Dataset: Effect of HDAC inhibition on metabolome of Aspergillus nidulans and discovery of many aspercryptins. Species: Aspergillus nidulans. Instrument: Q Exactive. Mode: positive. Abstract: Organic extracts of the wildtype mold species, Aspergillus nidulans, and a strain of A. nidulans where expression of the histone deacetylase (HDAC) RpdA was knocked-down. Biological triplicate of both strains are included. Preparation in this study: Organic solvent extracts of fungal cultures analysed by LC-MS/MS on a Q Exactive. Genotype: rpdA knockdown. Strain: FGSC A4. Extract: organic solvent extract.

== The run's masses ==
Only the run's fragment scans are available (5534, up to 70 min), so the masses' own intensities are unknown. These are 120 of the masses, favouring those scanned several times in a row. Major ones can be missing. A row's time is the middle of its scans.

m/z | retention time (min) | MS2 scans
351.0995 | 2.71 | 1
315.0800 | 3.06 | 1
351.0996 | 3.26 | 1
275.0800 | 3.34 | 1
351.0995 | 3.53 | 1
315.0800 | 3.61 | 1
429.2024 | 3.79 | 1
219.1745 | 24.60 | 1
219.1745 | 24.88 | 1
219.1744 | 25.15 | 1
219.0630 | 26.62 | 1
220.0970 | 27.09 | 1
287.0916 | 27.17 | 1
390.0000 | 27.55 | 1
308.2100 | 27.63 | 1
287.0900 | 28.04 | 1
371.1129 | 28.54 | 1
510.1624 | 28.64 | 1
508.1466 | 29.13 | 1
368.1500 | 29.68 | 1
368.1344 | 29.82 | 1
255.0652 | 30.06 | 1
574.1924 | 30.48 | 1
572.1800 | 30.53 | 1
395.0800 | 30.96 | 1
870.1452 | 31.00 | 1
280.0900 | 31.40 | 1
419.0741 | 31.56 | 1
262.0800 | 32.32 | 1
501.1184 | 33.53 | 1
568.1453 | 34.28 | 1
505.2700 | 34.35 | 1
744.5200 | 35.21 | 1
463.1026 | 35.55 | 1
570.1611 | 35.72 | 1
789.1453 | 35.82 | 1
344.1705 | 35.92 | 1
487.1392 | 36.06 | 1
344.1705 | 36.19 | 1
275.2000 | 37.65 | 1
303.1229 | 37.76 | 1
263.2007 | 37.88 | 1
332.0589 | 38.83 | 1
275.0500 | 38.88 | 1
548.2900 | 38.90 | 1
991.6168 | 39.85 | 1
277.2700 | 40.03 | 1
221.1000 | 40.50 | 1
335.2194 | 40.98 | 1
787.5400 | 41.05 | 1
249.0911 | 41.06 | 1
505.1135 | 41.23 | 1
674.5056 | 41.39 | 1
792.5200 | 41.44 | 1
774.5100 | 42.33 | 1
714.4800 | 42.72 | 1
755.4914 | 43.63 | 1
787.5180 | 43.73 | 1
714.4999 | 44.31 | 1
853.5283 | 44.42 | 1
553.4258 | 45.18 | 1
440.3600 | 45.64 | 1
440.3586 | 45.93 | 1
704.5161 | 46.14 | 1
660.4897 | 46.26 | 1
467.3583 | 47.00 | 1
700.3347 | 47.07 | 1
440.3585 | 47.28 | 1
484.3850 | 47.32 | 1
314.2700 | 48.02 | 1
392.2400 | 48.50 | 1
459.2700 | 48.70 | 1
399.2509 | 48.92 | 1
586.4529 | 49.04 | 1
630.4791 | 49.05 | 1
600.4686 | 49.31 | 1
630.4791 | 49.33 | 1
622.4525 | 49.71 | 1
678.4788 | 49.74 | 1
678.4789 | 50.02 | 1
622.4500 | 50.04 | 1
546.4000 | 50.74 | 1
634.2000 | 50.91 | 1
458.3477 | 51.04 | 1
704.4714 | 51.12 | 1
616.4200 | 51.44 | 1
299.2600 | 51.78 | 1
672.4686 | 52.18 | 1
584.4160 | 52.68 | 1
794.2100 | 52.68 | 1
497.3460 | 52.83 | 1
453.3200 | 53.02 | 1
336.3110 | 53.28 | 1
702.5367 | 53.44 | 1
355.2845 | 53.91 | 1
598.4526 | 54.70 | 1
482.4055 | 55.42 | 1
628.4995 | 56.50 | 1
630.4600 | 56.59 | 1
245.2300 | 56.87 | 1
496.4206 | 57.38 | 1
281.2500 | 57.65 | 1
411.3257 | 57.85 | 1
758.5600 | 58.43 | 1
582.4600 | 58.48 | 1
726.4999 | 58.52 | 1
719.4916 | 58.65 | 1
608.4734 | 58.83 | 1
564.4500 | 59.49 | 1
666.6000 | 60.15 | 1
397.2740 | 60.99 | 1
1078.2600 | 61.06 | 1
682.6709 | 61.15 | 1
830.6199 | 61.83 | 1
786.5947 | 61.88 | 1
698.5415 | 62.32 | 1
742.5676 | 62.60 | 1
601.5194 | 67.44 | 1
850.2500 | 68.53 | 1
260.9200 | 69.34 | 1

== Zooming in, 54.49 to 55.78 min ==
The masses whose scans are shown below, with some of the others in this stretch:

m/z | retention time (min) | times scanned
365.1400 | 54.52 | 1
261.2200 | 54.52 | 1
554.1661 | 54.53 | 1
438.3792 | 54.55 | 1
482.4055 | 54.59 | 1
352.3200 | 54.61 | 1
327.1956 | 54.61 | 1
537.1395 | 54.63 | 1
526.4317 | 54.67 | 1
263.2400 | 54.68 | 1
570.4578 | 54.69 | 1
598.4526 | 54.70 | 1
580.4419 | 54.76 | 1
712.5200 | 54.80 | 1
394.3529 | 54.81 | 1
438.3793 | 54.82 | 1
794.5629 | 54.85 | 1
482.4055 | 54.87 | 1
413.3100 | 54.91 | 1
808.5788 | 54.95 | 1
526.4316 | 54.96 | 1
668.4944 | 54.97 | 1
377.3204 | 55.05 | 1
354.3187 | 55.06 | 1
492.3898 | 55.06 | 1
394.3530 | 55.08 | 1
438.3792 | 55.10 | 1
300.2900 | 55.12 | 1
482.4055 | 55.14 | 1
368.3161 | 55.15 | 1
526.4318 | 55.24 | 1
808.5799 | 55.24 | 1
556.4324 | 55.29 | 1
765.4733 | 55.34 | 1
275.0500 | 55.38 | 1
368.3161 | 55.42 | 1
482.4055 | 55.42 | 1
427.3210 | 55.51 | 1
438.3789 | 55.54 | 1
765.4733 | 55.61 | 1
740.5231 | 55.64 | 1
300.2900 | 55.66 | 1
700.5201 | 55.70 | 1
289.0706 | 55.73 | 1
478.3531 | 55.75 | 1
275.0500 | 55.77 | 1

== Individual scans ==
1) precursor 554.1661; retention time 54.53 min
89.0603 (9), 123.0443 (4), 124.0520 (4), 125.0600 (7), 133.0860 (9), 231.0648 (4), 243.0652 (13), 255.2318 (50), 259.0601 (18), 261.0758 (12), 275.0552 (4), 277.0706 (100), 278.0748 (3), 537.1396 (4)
By mass alone: 125.0600 C7H9O2+, 89.0603 C4H9O2+. Formula candidates: C20H32N3O13S+, score 0.11.

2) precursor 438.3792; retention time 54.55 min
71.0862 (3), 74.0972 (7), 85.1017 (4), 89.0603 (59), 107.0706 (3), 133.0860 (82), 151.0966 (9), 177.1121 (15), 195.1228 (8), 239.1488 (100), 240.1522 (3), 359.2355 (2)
C23H52NO6+; most likely C23H48O6 as [M+NH4]+. No structure assigned.
Fragment ions: 151.0966: C6H15O4+; 195.1228: C8H19O5+; 239.1488: C10H23O6+
Ranked candidates for C23H48O6 [M+NH4]+: 2-[2-[2-[2-(2-tridecoxyethoxy)ethoxy]ethoxy]ethoxy]ethanol, CCCCCCCCCCCCCOCCOCCOCCOCCOCCO: 20%; CCCCCCCCCCCC(C)OCCOCCOCCOCCOCCO (in silico): 11%; not listed: 69%

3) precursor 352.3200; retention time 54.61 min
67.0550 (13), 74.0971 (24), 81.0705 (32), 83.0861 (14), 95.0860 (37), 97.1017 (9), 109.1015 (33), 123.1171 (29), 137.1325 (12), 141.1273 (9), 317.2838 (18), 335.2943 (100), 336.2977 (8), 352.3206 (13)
The ion is C22H42NO2+.
Fragment ions: 67.0550: C5H7+; 81.0705: C6H9+; 83.0861: C6H11+; 95.0860: C7H11+; 97.1017: C7H13+; 109.1015: C8H13+; 123.1171: C9H15+; 137.1325: C10H17+; 141.1273: C9H17O+; 317.2838: C22H37O+ loss of H2O + NH3; 335.2943: C22H39O2+ loss of NH3; 352.3206: C22H42NO2+ precursor

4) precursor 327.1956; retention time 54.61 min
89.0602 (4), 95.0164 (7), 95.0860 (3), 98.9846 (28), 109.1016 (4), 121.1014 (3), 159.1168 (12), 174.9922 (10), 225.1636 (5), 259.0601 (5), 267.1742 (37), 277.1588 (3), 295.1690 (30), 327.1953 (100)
The ion is C21H27O3+.
Fragment ions: 95.0860: C7H11+; 109.1016: C8H13+; 121.1014: C9H13+; 159.1168: C12H15+; 225.1636: C17H21+; 267.1742: C19H23O+ loss of C2H4O2; 277.1588: C20H21O+; 295.1690: C20H23O2+ loss of CH4O; 327.1953: C21H27O3+ precursor

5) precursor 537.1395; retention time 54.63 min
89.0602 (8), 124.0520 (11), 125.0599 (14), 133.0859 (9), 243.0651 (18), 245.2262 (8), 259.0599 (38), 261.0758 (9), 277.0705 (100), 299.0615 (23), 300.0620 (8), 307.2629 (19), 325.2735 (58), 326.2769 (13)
C28H25O11+; most likely C28H24O11 as [M+H]+. No structure assigned. Class: Benzene and substituted derivatives.
Fragment ions: 89.0602: C4H9O2+; 124.0520: C7H8O2+•; 125.0599: C7H9O2+; 133.0859: C6H13O3+; 243.0651: C14H11O4+; 259.0599: C14H11O5+; 261.0758: C14H13O5+; 277.0705: C14H13O6+; 299.0615: C9H15O11+

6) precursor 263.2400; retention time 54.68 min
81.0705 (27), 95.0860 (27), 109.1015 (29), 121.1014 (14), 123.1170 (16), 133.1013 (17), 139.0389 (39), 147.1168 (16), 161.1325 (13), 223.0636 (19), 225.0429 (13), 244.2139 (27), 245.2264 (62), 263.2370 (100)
Unassigned.

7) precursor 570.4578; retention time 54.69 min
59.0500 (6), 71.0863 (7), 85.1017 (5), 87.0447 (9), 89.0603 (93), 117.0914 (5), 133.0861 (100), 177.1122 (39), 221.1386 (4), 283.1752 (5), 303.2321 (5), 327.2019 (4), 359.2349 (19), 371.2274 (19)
C29H64NO9+; most likely C29H60O9 as [M+NH4]+. No structure assigned. Class: Organooxygen compounds.
Fragment ions: 59.0500: C3H7O+; 71.0863: C5H11+; 85.1017: C6H13+; 87.0447: C4H7O2+; 89.0603: C4H9O2+; 117.0914: C6H13O2+; 133.0861: C6H13O3+; 177.1122: C8H17O4+; 221.1386: C10H21O5+; 283.1752: C12H27O7+; 303.2321: C20H31O2+; 371.2274: C16H35O9+
Ranked candidates for C29H60O9 [M+NH4]+: CCCCCCCCCCCC(C)OCCOCCOCCOCCOCCOCCOCCOCCO: 26%; CCCCCCCCCCCCCOCCOCCOCCOCCOCCOCCOCCOCCO: 14%; CCCCCCCCCCC(CC)OCCOCCOCCOCCOCCOCCOCCOCCO (in silico): 4%; CCCCCCC(CCCCCC)OCCOCCOCCOCCOCCOCCOCCOCCO (in silico): 3%; not listed: 53%

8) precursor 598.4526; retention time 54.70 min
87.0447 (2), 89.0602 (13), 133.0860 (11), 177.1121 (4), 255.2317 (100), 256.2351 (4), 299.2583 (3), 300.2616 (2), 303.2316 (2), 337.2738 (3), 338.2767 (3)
[M+NH4]+ of C30H60O10; probably CCCCCCCCCCCCCC(=O)OCCOCCOCCOCCOCCOCCOCCOCCO or a near isomer. Class: Fatty Acyls.
Fragment ions: 89.0602: C4H9O2+; 133.0860: C6H13O3+; 255.2317: C16H31O2+

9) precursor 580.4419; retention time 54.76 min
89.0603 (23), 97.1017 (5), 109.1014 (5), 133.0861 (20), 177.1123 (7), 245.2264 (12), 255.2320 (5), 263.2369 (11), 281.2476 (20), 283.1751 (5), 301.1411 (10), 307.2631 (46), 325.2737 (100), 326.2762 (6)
C30H62NO9+; most likely C30H58O9 as [M+NH4]+. No structure assigned.
Fragment ions: 89.0603: C4H9O2+; 97.1017: C7H13+; 109.1014: C8H13+; 133.0861: C6H13O3+; 177.1123: C8H17O4+; 245.2264: C18H29+; 255.2320: C16H31O2+; 263.2369: C18H31O+; 281.2476: C18H33O2+; 283.1751: C12H27O7+; 307.2631: C20H35O2+
Ranked candidates for C30H58O9 [M+NH4]+: CCCCCCCCC1OC1CCCCCCCC(=O)OCCOCCOCCOCCOCCOCCO (in silico): 7%; CCCCCCC(O)CC=CCCCCCCCC(=O)OCCOCCOCCOCCOCCOCCO (in silico): 3%; not listed: 90%

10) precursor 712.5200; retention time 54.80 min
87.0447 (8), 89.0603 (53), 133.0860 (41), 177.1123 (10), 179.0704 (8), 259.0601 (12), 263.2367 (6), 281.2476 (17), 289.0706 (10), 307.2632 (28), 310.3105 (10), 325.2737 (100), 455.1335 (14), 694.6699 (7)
C36H74NO12+; most likely C36H70O12 as [M+NH4]+. No structure assigned.
Fragment ions: 87.0447: C4H7O2+; 89.0603: C4H9O2+; 133.0860: C6H13O3+; 177.1123: C8H17O4+; 179.0704: C10H11O3+; 259.0601: C14H11O5+; 263.2367: C18H31O+; 281.2476: C18H33O2+; 307.2632: C20H35O2+; 310.3105: C20H40NO+; 325.2737: C20H37O3+

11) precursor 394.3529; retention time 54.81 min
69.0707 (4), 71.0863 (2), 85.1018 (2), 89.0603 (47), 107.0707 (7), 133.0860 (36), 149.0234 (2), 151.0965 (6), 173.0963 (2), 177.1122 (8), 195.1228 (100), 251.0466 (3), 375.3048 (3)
C21H48NO5+; most likely C21H44O5 as [M+NH4]+. No structure assigned.
Fragment ions: 107.0707: C4H11O3+; 151.0965: C6H15O4+; 195.1228: C8H19O5+
Ranked candidates for C21H44O5 [M+NH4]+: 2-[2-[2-(2-tridecoxyethoxy)ethoxy]ethoxy]ethanol, CCCCCCCCCCCCCOCCOCCOCCOCCO: 13%; 2-[2-[2-(2-tridecan-7-yloxyethoxy)ethoxy]ethoxy]ethanol, CCCCCCC(CCCCCC)OCCOCCOCCOCCO: 6%; CCCCCCCCCCCC(C)OCCOCCOCCOCCO (in silico): 4%; not listed: 77%

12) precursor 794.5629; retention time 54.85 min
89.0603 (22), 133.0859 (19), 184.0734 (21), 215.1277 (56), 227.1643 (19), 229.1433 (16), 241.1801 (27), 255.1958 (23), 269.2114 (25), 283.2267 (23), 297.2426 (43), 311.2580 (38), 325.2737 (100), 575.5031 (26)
By mass alone: 89.0603 C4H9O2+. Commonly read as 89.0603 (polyethylene glycol unit), though other structures fit.

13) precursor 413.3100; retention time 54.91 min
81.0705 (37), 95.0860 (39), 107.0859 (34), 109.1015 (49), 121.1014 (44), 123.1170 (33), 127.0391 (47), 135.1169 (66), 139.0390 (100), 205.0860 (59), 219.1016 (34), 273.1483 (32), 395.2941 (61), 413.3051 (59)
By mass alone: 135.1169 C10H15+, 123.1170 C9H15+, 121.1014 C9H13+, 109.1015 C8H13+, 107.0859 C8H11+, 95.0860 C7H11+, 81.0705 C6H9+.

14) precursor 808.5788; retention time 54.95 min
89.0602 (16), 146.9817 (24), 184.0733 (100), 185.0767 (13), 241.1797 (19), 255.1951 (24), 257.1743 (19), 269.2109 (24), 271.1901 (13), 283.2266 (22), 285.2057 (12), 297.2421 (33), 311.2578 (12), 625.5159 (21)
By mass alone: 89.0602 C4H9O2+. Commonly read as 89.0602 (polyethylene glycol unit), though other structures fit.

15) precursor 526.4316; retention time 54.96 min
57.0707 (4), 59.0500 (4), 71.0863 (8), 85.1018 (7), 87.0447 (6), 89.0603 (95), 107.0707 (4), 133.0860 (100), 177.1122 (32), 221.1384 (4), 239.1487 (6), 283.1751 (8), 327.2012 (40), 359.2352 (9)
C27H60NO8+; most likely C27H56O8 as [M+NH4]+. No structure assigned. Class: Organooxygen compounds.
Fragment ions: 71.0863: C5H11+; 85.1018: C6H13+; 87.0447: C4H7O2+; 239.1487: C10H23O6+; 283.1751: C12H27O7+; 327.2012: C14H31O8+
Ranked candidates for C27H56O8 [M+NH4]+: CCCCCCCCCCCCCOCCOCCOCCOCCOCCOCCOCCO: 19%; CCCCCCCCCCCC(C)OCCOCCOCCOCCOCCOCCOCCO (in silico): 10%; not listed: 71%

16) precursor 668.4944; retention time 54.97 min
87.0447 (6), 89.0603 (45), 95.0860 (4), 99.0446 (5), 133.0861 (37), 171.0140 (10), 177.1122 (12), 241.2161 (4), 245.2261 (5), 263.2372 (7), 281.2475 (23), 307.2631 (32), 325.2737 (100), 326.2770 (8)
C34H70NO11+; most likely C34H66O11 as [M+NH4]+. No structure assigned.
Fragment ions: 87.0447: C4H7O2+; 89.0603: C4H9O2+; 99.0446: C5H7O2+; 133.0861: C6H13O3+; 177.1122: C8H17O4+; 241.2161: C15H29O2+; 245.2261: C18H29+; 263.2372: C18H31O+; 281.2475: C18H33O2+; 307.2631: C20H35O2+; 325.2737: C20H37O3+

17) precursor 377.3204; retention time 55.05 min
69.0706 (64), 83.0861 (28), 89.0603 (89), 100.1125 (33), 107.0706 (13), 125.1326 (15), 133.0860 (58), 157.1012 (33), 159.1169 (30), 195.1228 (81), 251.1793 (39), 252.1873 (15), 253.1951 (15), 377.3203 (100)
C28H41+; most likely C28H44O2 as [M+H-2H2O]+. No structure assigned.

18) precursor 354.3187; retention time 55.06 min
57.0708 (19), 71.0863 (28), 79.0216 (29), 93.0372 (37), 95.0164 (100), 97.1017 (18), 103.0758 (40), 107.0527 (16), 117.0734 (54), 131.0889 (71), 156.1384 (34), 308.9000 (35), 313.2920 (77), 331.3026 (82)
By mass alone: 103.0758 C5H11O2+, 97.1017 C7H13+, 71.0863 C5H11+, 57.0708 C4H9+.

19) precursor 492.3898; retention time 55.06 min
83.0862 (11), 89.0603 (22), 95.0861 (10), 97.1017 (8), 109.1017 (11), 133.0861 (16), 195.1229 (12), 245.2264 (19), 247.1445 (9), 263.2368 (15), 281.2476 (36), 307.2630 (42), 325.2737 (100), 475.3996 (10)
C26H54NO7+; most likely C26H50O7 as [M+NH4]+. No structure assigned. Much of the strong signal is not assigned to this ion.

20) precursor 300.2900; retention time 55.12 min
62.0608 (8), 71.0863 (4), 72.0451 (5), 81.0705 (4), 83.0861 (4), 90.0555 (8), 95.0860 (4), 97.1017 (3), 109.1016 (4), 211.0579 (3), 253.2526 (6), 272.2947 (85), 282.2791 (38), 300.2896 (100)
C18H38NO2+; most likely C18H37NO2 as [M+H]+. No structure assigned.
Fragment ions: 62.0608: C2H8NO+; 71.0863: C5H11+; 72.0451: C3H6NO+; 81.0705: C6H9+; 83.0861: C6H11+; 90.0555: C3H8NO2+; 95.0860: C7H11+; 109.1016: C8H13+; 253.2526: C17H33O+ loss of CH5NO; 272.2947: C17H38NO+ loss of CO; 282.2791: C18H36NO+ loss of H2O; 300.2896: C18H38NO2+ precursor

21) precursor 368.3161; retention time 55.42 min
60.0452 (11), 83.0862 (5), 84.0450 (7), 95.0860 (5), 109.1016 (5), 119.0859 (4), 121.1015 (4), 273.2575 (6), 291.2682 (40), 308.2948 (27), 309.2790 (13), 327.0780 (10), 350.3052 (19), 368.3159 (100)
The ion is C22H42NO3+.
Fragment ions: 60.0452: C2H6NO+; 83.0862: C6H11+; 84.0450: C4H6NO+; 95.0860: C7H11+; 109.1016: C8H13+; 119.0859: C9H11+; 121.1015: C9H13+; 273.2575: C20H33+; 291.2682: C20H35O+ loss of C2H7NO2; 308.2948: C20H38NO+ loss of C2H4O2; 309.2790: C20H37O2+ loss of C2H5NO; 350.3052: C22H40NO2+ loss of H2O; 368.3159: C22H42NO3+ precursor

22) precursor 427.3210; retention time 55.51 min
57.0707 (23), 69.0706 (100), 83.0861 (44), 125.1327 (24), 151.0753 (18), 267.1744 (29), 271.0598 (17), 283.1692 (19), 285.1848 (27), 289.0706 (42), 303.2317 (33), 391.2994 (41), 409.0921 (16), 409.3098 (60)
The ion is C28H43O3+.
Fragment ions: 57.0707: C4H9+; 69.0706: C5H9+; 83.0861: C6H11+; 125.1327: C9H17+; 151.0753: C9H11O2+; 267.1744: C19H23O+; 283.1692: C19H23O2+; 285.1848: C19H25O2+; 303.2317: C20H31O2+; 391.2994: C28H39O+ loss of 2 H2O; 409.3098: C28H41O2+ loss of H2O

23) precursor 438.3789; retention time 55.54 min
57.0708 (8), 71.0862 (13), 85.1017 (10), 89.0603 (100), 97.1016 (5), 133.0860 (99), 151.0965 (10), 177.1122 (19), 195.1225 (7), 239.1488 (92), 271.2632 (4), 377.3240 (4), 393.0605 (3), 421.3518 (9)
C23H52NO6+; most likely C23H48O6 as [M+NH4]+. No structure assigned.
Fragment ions: 57.0708: C4H9+; 71.0862: C5H11+; 85.1017: C6H13+; 97.1016: C7H13+; 151.0965: C6H15O4+; 195.1225: C8H19O5+; 239.1488: C10H23O6+; 421.3518: C23H49O6+ loss of NH3

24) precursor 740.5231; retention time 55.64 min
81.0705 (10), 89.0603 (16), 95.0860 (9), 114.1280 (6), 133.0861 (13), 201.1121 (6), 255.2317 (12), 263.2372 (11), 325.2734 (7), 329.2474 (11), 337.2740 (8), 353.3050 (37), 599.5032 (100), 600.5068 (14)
Fragments are those of a phosphatidylethanolamine. Mass fits PE 36:4, C41H74NO8P, as [M+H]+.
Fragment ions: 81.0705: C6H9+; 95.0860: C7H11+; 114.1280: C7H16N+; 201.1121: C10H17O4+; 255.2317: C16H31O2+; 263.2372: C18H31O+; 325.2734: C20H37O3+; 329.2474: C22H33O2+; 337.2740: C21H37O3+; 353.3050: C22H41O3+; 599.5032: C39H67O4+

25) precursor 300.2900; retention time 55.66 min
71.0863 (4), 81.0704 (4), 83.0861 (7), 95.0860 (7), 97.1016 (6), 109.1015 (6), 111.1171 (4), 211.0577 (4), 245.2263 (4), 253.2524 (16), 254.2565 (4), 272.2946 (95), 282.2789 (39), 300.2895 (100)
C18H38NO2+; most likely C18H37NO2 as [M+H]+. No structure assigned.
Fragment ions: 71.0863: C5H11+; 81.0704: C6H9+; 83.0861: C6H11+; 95.0860: C7H11+; 97.1016: C7H13+; 109.1015: C8H13+; 253.2524: C17H33O+ loss of CH5NO; 272.2946: C17H38NO+ loss of CO; 282.2789: C18H36NO+ loss of H2O; 300.2895: C18H38NO2+ precursor

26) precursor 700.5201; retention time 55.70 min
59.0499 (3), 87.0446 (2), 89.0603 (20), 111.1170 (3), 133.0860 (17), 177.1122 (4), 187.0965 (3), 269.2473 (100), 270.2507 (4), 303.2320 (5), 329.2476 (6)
C35H74NO12+; most likely C35H70O12 as [M+NH4]+. No structure assigned. Class: Fatty Acyls.
Fragment ions: 89.0603: C4H9O2+; 133.0860: C6H13O3+; 177.1122: C8H17O4+; 269.2473: C17H33O2+; 303.2320: C20H31O2+; 329.2476: C22H33O2+
Ranked candidates for C35H70O12 [M+NH4]+: CCCCCCCCCCCCCCC(=O)OCCOCCOCCOCCOCCOCCOCCOCCOCCOCCO (in silico): 16%; CC(C)CCCCCCCCCCCC(=O)OCCOCCOCCOCCOCCOCCOCCOCCOCCOCCO (in silico): 3%; not listed: 81%

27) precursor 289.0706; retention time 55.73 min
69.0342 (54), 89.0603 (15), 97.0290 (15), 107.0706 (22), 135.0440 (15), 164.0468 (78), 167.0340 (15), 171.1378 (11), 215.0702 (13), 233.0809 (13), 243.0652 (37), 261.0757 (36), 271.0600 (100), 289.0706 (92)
C15H13O6+; most likely C15H12O6 as [M+H]+. No structure assigned.
Fragment ions: 69.0342: C4H5O+; 97.0290: C5H5O2+; 135.0440: C8H7O2+; 164.0468: C9H8O3+•; 167.0340: C8H7O4+; 215.0702: C13H11O3+ loss of C2H2O3; 233.0809: C13H13O4+ loss of C2O2; 243.0652: C14H11O4+ loss of CH2O2; 261.0757: C14H13O5+ loss of CO; 271.0600: C15H11O5+ loss of H2O; 289.0706: C15H13O6+ precursor

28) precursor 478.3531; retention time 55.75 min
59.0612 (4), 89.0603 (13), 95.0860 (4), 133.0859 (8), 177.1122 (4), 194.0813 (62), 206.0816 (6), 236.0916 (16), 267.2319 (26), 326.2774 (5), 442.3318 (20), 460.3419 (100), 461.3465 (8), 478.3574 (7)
C28H48NO5+; most likely C28H47NO5 as [M+H]+. No structure assigned.
Fragment ions: 95.0860: C7H11+; 194.0813: C10H12NO3+; 206.0816: C11H12NO3+; 236.0916: C12H14NO4+; 267.2319: C17H31O2+; 442.3318: C28H44NO3+ loss of 2 H2O; 460.3419: C28H46NO4+ loss of H2O; 478.3574: C28H48NO5+ precursor

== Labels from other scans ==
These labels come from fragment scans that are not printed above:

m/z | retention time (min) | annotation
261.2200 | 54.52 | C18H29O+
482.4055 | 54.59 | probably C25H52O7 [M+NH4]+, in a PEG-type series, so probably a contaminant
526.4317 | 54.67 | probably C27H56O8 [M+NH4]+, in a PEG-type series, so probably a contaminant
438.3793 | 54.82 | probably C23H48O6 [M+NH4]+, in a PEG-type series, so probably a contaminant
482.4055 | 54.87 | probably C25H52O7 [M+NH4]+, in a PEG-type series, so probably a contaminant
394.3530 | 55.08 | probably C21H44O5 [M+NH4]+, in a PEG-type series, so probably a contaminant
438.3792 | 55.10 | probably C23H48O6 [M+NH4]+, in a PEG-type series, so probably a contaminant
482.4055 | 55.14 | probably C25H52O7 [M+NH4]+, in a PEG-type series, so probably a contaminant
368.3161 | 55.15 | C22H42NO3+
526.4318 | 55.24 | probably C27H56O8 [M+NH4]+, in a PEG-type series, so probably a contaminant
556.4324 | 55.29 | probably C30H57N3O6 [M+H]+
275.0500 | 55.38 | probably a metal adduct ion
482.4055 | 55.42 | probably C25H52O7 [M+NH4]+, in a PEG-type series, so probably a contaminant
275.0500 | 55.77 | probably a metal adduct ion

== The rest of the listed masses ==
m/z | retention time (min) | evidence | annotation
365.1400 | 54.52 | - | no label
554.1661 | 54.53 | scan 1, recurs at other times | no label (perhaps background, or a peak's tail)
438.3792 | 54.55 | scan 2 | probably C23H48O6 [M+NH4]+, in a PEG-type series, so probably a contaminant
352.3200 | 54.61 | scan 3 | C22H42NO2+
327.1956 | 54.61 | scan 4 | C21H27O3+
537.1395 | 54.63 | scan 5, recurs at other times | probably C28H24O11 [M+H]+ (perhaps background, or a peak's tail)
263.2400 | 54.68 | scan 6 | no label
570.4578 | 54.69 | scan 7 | probably C29H60O9 [M+NH4]+, in a PEG-type series, so probably a contaminant
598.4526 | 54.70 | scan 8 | likely CCCCCCCCCCCCCC(=O)OCCOCCOCCOCCOCCOCCOCCOCCO or an isomer, C30H60O10 [M+NH4]+, usually a lab contaminant
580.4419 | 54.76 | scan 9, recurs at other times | probably C30H58O9 [M+NH4]+ (perhaps background, or a peak's tail)
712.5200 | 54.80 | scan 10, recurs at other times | probably C36H70O12 [M+NH4]+ (perhaps background, or a peak's tail)
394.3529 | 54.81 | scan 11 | probably C21H44O5 [M+NH4]+, in a PEG-type series, so probably a contaminant
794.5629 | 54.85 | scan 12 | no label
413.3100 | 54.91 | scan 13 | no label
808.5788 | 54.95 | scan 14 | no label
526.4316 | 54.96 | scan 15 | probably C27H56O8 [M+NH4]+, in a PEG-type series, so probably a contaminant
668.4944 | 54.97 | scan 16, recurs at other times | probably C34H66O11 [M+NH4]+ (perhaps background, or a peak's tail)
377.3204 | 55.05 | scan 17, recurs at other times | probably C28H44O2 [M+H-2H2O]+ (perhaps background, or a peak's tail)
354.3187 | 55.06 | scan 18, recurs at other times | no label (perhaps background, or a peak's tail)
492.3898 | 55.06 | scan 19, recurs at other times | probably C26H50O7 [M+NH4]+ (the spectrum may be mixed) (perhaps background, or a peak's tail)
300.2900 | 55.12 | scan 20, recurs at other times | probably C18H37NO2 [M+H]+ (perhaps background, or a peak's tail)
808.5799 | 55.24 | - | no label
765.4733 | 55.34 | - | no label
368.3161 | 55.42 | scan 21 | C22H42NO3+
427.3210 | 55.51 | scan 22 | C28H43O3+
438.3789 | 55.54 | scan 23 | probably C23H48O6 [M+NH4]+, in a PEG-type series, so probably a contaminant
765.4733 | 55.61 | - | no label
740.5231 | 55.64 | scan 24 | PE 36:4, C41H74NO8P [M+H]+
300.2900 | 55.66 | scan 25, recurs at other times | probably C18H37NO2 [M+H]+ (perhaps background, or a peak's tail)
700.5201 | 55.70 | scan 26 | probably C35H70O12 [M+NH4]+
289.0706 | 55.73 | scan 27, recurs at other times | probably C15H12O6 [M+H]+ (perhaps background, or a peak's tail)
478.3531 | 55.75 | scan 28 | probably C28H47NO5 [M+H]+